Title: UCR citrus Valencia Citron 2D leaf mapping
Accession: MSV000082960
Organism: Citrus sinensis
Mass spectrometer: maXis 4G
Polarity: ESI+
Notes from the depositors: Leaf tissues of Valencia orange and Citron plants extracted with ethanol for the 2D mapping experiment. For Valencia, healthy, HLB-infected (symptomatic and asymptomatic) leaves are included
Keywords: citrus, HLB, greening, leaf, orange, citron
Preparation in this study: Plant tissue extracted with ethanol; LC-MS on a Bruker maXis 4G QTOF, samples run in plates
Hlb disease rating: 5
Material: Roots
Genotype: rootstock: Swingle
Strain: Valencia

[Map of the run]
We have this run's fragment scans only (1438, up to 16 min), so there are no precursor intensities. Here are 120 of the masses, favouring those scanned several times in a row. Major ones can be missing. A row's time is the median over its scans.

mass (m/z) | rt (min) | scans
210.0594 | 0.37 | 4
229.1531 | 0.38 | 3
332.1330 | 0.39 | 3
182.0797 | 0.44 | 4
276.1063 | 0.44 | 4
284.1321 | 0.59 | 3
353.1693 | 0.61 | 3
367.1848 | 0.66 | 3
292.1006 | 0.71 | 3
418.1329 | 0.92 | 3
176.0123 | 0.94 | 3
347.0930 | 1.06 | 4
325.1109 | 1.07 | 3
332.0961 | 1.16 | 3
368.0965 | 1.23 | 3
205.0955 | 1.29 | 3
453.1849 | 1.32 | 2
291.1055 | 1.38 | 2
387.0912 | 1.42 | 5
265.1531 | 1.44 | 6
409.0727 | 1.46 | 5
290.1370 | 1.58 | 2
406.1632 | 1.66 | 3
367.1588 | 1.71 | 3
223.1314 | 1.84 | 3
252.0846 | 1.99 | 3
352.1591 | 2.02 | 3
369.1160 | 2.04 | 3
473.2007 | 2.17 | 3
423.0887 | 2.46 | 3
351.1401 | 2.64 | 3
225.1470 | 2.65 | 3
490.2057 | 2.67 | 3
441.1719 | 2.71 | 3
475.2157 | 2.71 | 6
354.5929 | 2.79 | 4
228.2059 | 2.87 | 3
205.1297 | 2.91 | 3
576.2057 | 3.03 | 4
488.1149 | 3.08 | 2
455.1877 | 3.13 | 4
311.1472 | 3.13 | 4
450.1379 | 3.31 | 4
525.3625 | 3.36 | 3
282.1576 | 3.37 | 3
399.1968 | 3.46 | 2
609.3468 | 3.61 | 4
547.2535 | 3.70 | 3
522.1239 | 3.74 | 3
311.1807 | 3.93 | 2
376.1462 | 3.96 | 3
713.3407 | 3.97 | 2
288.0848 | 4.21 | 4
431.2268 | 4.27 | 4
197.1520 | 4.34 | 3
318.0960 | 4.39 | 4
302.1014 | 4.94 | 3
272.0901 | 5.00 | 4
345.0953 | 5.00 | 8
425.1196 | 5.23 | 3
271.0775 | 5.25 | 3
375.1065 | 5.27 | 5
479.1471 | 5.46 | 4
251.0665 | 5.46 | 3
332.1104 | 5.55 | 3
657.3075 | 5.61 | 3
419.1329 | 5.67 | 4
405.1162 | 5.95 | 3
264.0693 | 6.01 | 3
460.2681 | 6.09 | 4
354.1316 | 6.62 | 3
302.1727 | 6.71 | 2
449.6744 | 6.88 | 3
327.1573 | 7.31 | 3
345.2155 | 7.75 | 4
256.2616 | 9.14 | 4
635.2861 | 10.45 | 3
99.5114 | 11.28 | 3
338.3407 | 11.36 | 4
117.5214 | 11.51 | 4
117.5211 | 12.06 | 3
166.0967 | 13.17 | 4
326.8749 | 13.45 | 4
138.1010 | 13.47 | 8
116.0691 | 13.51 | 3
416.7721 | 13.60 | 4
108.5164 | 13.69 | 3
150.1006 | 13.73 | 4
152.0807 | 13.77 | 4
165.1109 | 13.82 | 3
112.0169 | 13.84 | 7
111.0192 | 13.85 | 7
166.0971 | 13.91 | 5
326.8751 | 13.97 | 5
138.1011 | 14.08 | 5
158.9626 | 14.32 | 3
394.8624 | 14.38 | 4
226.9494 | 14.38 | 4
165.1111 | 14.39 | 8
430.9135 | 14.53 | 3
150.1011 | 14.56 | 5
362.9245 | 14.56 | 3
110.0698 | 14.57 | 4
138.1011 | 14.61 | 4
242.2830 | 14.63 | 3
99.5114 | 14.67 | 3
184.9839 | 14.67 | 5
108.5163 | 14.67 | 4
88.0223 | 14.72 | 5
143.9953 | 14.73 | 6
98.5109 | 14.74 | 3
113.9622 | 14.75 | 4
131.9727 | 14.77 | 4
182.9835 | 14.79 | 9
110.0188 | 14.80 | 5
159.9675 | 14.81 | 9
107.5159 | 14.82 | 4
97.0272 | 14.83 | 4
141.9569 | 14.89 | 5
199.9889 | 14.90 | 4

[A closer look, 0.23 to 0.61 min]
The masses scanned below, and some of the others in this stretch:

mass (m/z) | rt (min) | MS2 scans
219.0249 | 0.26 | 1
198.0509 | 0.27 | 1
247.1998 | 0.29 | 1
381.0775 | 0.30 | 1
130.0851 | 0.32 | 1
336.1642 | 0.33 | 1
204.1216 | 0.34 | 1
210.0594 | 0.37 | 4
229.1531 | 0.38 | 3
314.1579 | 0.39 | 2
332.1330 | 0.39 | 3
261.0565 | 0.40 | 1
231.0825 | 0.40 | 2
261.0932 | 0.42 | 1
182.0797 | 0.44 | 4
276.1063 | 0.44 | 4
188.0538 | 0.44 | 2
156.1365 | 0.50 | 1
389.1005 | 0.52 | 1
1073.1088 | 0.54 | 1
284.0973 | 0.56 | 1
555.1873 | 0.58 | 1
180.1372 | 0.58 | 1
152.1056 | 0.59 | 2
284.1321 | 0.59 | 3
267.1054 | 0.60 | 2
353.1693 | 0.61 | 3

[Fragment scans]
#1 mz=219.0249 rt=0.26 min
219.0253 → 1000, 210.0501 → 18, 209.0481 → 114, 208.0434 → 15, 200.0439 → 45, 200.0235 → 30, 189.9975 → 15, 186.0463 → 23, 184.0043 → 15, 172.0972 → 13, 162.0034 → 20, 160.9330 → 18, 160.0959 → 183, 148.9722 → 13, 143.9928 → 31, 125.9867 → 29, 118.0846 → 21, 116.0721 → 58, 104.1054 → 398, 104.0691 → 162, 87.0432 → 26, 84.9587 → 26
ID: Unassigned.

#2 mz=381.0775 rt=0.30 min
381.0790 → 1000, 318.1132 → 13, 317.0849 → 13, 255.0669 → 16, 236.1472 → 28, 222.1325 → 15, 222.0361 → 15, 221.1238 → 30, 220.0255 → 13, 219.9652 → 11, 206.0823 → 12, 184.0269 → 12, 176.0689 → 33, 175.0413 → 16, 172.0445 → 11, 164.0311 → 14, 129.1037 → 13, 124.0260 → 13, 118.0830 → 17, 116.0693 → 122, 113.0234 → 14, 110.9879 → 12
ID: Low-mass fragments fit 116.0693 C5H10NO2+, 113.0234 C5H5O3+.

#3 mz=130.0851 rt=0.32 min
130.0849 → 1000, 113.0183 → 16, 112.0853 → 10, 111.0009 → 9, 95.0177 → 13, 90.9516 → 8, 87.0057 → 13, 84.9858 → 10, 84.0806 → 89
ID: C6H12NO2+; most likely C6H11NO2 as [M+H]+. No structure assigned. A better scan would help confirm this. Confidence 0.89.
Annotated peaks: 84.0806 C5H10N+ (CH2O2 lost); 130.0849 C6H12NO2+ (precursor)
Candidates for C6H11NO2 [M+H]+, with the chance of each: N-Methyl-L-proline, CN1CCCC1C(=O)O 17%; other 83%

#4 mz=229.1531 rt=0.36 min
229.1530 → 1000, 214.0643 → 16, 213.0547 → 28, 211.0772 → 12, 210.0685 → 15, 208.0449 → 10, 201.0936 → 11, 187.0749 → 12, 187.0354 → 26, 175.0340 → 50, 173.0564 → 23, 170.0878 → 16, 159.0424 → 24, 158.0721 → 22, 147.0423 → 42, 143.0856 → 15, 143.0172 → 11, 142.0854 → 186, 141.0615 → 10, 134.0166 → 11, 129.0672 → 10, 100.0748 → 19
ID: Ion formula probably C11H21N2O3+. A better scan would help confirm this.

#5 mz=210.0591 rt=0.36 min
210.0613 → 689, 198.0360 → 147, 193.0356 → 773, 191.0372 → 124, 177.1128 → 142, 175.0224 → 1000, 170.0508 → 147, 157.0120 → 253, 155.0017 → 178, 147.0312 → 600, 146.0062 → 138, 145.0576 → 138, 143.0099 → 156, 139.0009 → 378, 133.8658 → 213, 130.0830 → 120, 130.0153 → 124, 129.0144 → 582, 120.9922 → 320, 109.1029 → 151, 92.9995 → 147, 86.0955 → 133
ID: Composition C6H12NO7+; not identified further. A better scan would help confirm this.

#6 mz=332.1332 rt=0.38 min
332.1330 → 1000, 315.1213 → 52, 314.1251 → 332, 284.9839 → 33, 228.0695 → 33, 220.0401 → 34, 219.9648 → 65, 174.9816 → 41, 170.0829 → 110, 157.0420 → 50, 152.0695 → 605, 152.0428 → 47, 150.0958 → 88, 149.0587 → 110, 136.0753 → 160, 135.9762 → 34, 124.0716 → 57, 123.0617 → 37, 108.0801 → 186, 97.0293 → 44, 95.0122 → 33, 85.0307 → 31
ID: C14H22NO8+; most likely C14H21NO8 as [M+H]+. No structure assigned. A better scan would help confirm this. Confidence 0.75.
Annotated peaks: 95.0122 C5H3O2+; 97.0293 C5H5O2+; 108.0801 C7H10N+; 136.0753 C8H10NO+; 149.0587 C9H9O2+; 152.0695 C8H10NO2+; 228.0695 C6H14NO8+; 314.1251 C14H20NO7+ (H2O lost); 332.1330 C14H22NO8+ (precursor)

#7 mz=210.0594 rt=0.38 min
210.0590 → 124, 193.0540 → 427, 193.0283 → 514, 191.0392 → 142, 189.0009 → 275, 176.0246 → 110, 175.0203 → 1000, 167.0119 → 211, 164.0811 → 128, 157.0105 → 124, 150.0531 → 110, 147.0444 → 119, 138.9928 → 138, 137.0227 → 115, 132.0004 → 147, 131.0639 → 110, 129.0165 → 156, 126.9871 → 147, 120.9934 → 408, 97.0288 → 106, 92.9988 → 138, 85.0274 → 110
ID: Composition C6H12NO7+; not identified further. A better scan would help confirm this. Some main peaks are unassigned, so the spectrum may be mixed.

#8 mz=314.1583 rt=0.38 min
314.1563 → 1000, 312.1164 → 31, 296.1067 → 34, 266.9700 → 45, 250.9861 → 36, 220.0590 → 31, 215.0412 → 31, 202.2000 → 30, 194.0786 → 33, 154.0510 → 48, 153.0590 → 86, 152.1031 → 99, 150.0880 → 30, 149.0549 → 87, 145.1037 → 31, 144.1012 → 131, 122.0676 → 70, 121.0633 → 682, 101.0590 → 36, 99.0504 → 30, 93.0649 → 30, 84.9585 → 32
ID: Ion formula probably C15H24NO6+. A better scan would help confirm this. Confidence 0.77.
Annotated peaks: 101.0590 C5H9O2+; 121.0633 C8H9O+; 144.1012 C7H14NO2+; 154.0510 C7H8NO3+; 314.1563 C15H24NO6+ (precursor)

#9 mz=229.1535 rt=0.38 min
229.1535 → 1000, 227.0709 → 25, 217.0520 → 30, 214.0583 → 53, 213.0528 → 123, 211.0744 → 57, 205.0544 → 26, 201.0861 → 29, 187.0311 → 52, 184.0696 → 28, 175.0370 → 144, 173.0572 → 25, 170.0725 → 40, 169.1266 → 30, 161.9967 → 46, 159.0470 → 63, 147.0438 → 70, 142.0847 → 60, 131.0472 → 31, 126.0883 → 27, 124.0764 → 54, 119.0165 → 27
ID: Ion formula probably C11H21N2O3+. A better scan would help confirm this.

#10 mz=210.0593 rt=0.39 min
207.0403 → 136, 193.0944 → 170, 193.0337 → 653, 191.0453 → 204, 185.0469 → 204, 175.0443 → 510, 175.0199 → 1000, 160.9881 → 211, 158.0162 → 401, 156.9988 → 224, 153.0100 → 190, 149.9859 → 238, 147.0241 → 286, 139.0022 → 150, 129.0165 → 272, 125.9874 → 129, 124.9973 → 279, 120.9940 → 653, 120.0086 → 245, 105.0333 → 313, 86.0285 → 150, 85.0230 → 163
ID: Composition C6H12NO7+; not identified further. A better scan would help confirm this. Some main peaks are unassigned, so the spectrum may be mixed.

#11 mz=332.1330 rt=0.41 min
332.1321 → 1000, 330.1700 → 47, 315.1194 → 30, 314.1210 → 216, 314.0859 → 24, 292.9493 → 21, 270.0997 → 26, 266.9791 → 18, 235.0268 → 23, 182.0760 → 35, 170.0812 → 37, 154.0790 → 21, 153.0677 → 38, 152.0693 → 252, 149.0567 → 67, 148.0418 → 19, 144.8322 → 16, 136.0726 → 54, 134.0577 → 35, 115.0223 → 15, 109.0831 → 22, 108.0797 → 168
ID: C14H22NO8+; most likely C14H21NO8 as [M+H]+. No structure assigned. Confidence 0.81.
Annotated peaks: 108.0797 C7H10N+; 152.0693 C8H10NO2+; 170.0812 C8H12NO3+; 314.1210 C14H20NO7+ (H2O lost); 332.1321 C14H22NO8+ (precursor)

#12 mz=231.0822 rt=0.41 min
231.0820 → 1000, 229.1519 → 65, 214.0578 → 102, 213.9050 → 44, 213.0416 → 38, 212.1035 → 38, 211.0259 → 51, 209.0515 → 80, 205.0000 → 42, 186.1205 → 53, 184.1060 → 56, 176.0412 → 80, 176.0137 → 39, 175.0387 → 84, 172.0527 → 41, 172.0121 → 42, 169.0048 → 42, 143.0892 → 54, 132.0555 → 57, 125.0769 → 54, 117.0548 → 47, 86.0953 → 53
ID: Low-mass fragments fit 117.0548 C5H9O3+.

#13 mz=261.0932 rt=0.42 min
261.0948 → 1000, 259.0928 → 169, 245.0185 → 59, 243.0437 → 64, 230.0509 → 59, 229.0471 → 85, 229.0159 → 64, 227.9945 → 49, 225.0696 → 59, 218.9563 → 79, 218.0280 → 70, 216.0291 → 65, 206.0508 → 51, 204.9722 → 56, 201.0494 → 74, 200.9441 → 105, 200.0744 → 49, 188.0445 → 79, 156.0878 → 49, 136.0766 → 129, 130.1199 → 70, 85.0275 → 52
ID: Mass differences fit CH5N to 230.0509. Low-mass fragments fit 136.0766 C8H10NO+.

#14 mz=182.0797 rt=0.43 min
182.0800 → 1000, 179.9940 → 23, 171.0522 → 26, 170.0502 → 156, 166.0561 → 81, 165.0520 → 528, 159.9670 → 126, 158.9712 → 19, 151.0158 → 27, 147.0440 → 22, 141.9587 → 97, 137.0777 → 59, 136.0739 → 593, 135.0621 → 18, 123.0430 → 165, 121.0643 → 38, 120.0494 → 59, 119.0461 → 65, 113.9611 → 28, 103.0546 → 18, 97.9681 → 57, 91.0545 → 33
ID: Composition C9H12NO3+; not identified further. A better scan would help confirm this.

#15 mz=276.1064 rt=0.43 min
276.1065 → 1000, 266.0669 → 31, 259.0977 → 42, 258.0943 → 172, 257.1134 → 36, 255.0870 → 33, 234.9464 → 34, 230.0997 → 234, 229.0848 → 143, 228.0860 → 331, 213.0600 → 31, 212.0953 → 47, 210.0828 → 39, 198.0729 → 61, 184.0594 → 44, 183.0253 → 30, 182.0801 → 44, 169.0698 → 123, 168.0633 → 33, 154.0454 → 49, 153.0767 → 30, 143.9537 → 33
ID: Mass differences fit H2O to 258.0943, CH2O2 to 230.0997. Ranked ion formulas (unconfirmed): C9H19NNaO7+, score 0.29.

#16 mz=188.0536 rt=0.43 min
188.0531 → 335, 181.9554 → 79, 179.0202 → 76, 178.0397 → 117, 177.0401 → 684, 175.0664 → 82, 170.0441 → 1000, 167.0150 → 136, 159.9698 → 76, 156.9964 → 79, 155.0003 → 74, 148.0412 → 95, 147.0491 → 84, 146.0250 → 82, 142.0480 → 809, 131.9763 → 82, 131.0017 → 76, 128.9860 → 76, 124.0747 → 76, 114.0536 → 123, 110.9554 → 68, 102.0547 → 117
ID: Composition C7H10NO5+; not identified further. A better scan would help confirm this.

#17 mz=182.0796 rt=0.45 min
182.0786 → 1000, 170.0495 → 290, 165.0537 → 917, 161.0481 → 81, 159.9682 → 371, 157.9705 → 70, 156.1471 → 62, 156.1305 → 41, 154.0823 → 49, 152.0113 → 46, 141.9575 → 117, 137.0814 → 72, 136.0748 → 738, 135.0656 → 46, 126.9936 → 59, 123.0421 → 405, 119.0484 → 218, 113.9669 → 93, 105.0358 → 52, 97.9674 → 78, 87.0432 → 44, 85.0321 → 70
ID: Mass differences fit NH3 to 165.0537, CH2O2 to 136.0748.

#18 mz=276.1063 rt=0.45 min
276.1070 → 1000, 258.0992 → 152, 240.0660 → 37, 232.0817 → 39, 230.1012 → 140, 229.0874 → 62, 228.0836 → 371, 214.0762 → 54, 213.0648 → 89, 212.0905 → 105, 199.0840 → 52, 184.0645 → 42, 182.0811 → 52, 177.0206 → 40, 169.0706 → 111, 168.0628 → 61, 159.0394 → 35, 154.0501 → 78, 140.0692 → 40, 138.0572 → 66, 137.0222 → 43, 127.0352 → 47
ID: Mass differences fit CH2O2 to 230.1012, CH2O2 + H2O to 212.0905.

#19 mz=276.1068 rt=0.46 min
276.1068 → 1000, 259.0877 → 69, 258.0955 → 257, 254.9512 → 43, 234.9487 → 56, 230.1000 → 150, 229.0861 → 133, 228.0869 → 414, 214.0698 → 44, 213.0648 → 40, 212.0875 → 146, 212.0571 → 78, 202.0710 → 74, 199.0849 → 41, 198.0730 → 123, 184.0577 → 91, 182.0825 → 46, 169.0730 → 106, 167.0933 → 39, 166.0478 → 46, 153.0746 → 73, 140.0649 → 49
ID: Ion formula probably C11H18NO7+. Confidence 0.59.
Annotated peaks: 153.0746 C5H13O5+; 182.0825 C9H12NO3+ (C2H6O4 lost); 202.0710 C8H12NO5+ (C3H6O2 lost); 212.0571 C9H10NO5+; 214.0698 C9H12NO5+ (C2H6O2 lost); 228.0869 C10H14NO5+ (CH4O2 lost); 230.1000 C10H16NO5+ (CH2O2 lost); 258.0955 C11H16NO6+ (H2O lost); 276.1068 C11H18NO7+ (precursor)
Candidates for C11H17NO7 [M+H]+, with the chance of each: 8-deoxyneodysiherbaine A, NC(CC1(C(=O)O)CC2OCC(O)CC2O1)C(=O)O 19%; other 81%

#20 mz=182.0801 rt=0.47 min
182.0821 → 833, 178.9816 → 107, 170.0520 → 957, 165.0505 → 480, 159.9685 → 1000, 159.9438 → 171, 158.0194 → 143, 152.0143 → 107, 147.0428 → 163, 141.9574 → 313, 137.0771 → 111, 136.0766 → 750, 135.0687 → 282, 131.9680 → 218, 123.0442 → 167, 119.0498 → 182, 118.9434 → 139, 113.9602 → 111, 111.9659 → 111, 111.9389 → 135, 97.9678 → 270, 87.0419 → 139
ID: Ion formula probably C9H12NO3+. Some main peaks are unassigned, so the spectrum may be mixed.

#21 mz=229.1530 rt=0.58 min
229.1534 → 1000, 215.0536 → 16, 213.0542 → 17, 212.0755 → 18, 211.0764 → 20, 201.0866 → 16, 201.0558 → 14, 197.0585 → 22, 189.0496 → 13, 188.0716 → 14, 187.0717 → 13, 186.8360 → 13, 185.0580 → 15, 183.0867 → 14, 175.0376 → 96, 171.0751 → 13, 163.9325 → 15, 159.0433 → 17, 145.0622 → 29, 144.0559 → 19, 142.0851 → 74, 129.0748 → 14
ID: Ion formula probably C11H21N2O3+. A better scan would help confirm this.

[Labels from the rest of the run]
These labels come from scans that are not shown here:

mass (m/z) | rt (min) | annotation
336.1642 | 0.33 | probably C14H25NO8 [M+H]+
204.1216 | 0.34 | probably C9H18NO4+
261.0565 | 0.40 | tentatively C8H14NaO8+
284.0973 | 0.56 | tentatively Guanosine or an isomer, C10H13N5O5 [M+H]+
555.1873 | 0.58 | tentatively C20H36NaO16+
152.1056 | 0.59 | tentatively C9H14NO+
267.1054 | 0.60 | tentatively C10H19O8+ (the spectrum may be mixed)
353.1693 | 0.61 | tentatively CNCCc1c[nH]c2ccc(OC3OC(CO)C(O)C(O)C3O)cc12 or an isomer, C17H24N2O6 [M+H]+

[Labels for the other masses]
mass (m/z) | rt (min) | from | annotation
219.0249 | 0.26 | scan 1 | unlabelled
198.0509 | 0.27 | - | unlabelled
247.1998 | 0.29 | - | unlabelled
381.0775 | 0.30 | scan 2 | unlabelled
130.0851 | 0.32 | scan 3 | probably C6H11NO2 [M+H]+
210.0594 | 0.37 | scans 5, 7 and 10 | probably C6H12NO7+
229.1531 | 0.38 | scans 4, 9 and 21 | tentatively C11H21N2O3+
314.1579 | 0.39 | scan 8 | tentatively C15H24NO6+
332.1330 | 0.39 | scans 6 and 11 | probably C14H21NO8 [M+H]+
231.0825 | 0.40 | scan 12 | unlabelled
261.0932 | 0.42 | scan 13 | unlabelled
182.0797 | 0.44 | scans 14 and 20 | probably C9H12NO3+
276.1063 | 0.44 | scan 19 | tentatively C11H18NO7+
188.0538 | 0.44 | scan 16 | probably C7H10NO5+
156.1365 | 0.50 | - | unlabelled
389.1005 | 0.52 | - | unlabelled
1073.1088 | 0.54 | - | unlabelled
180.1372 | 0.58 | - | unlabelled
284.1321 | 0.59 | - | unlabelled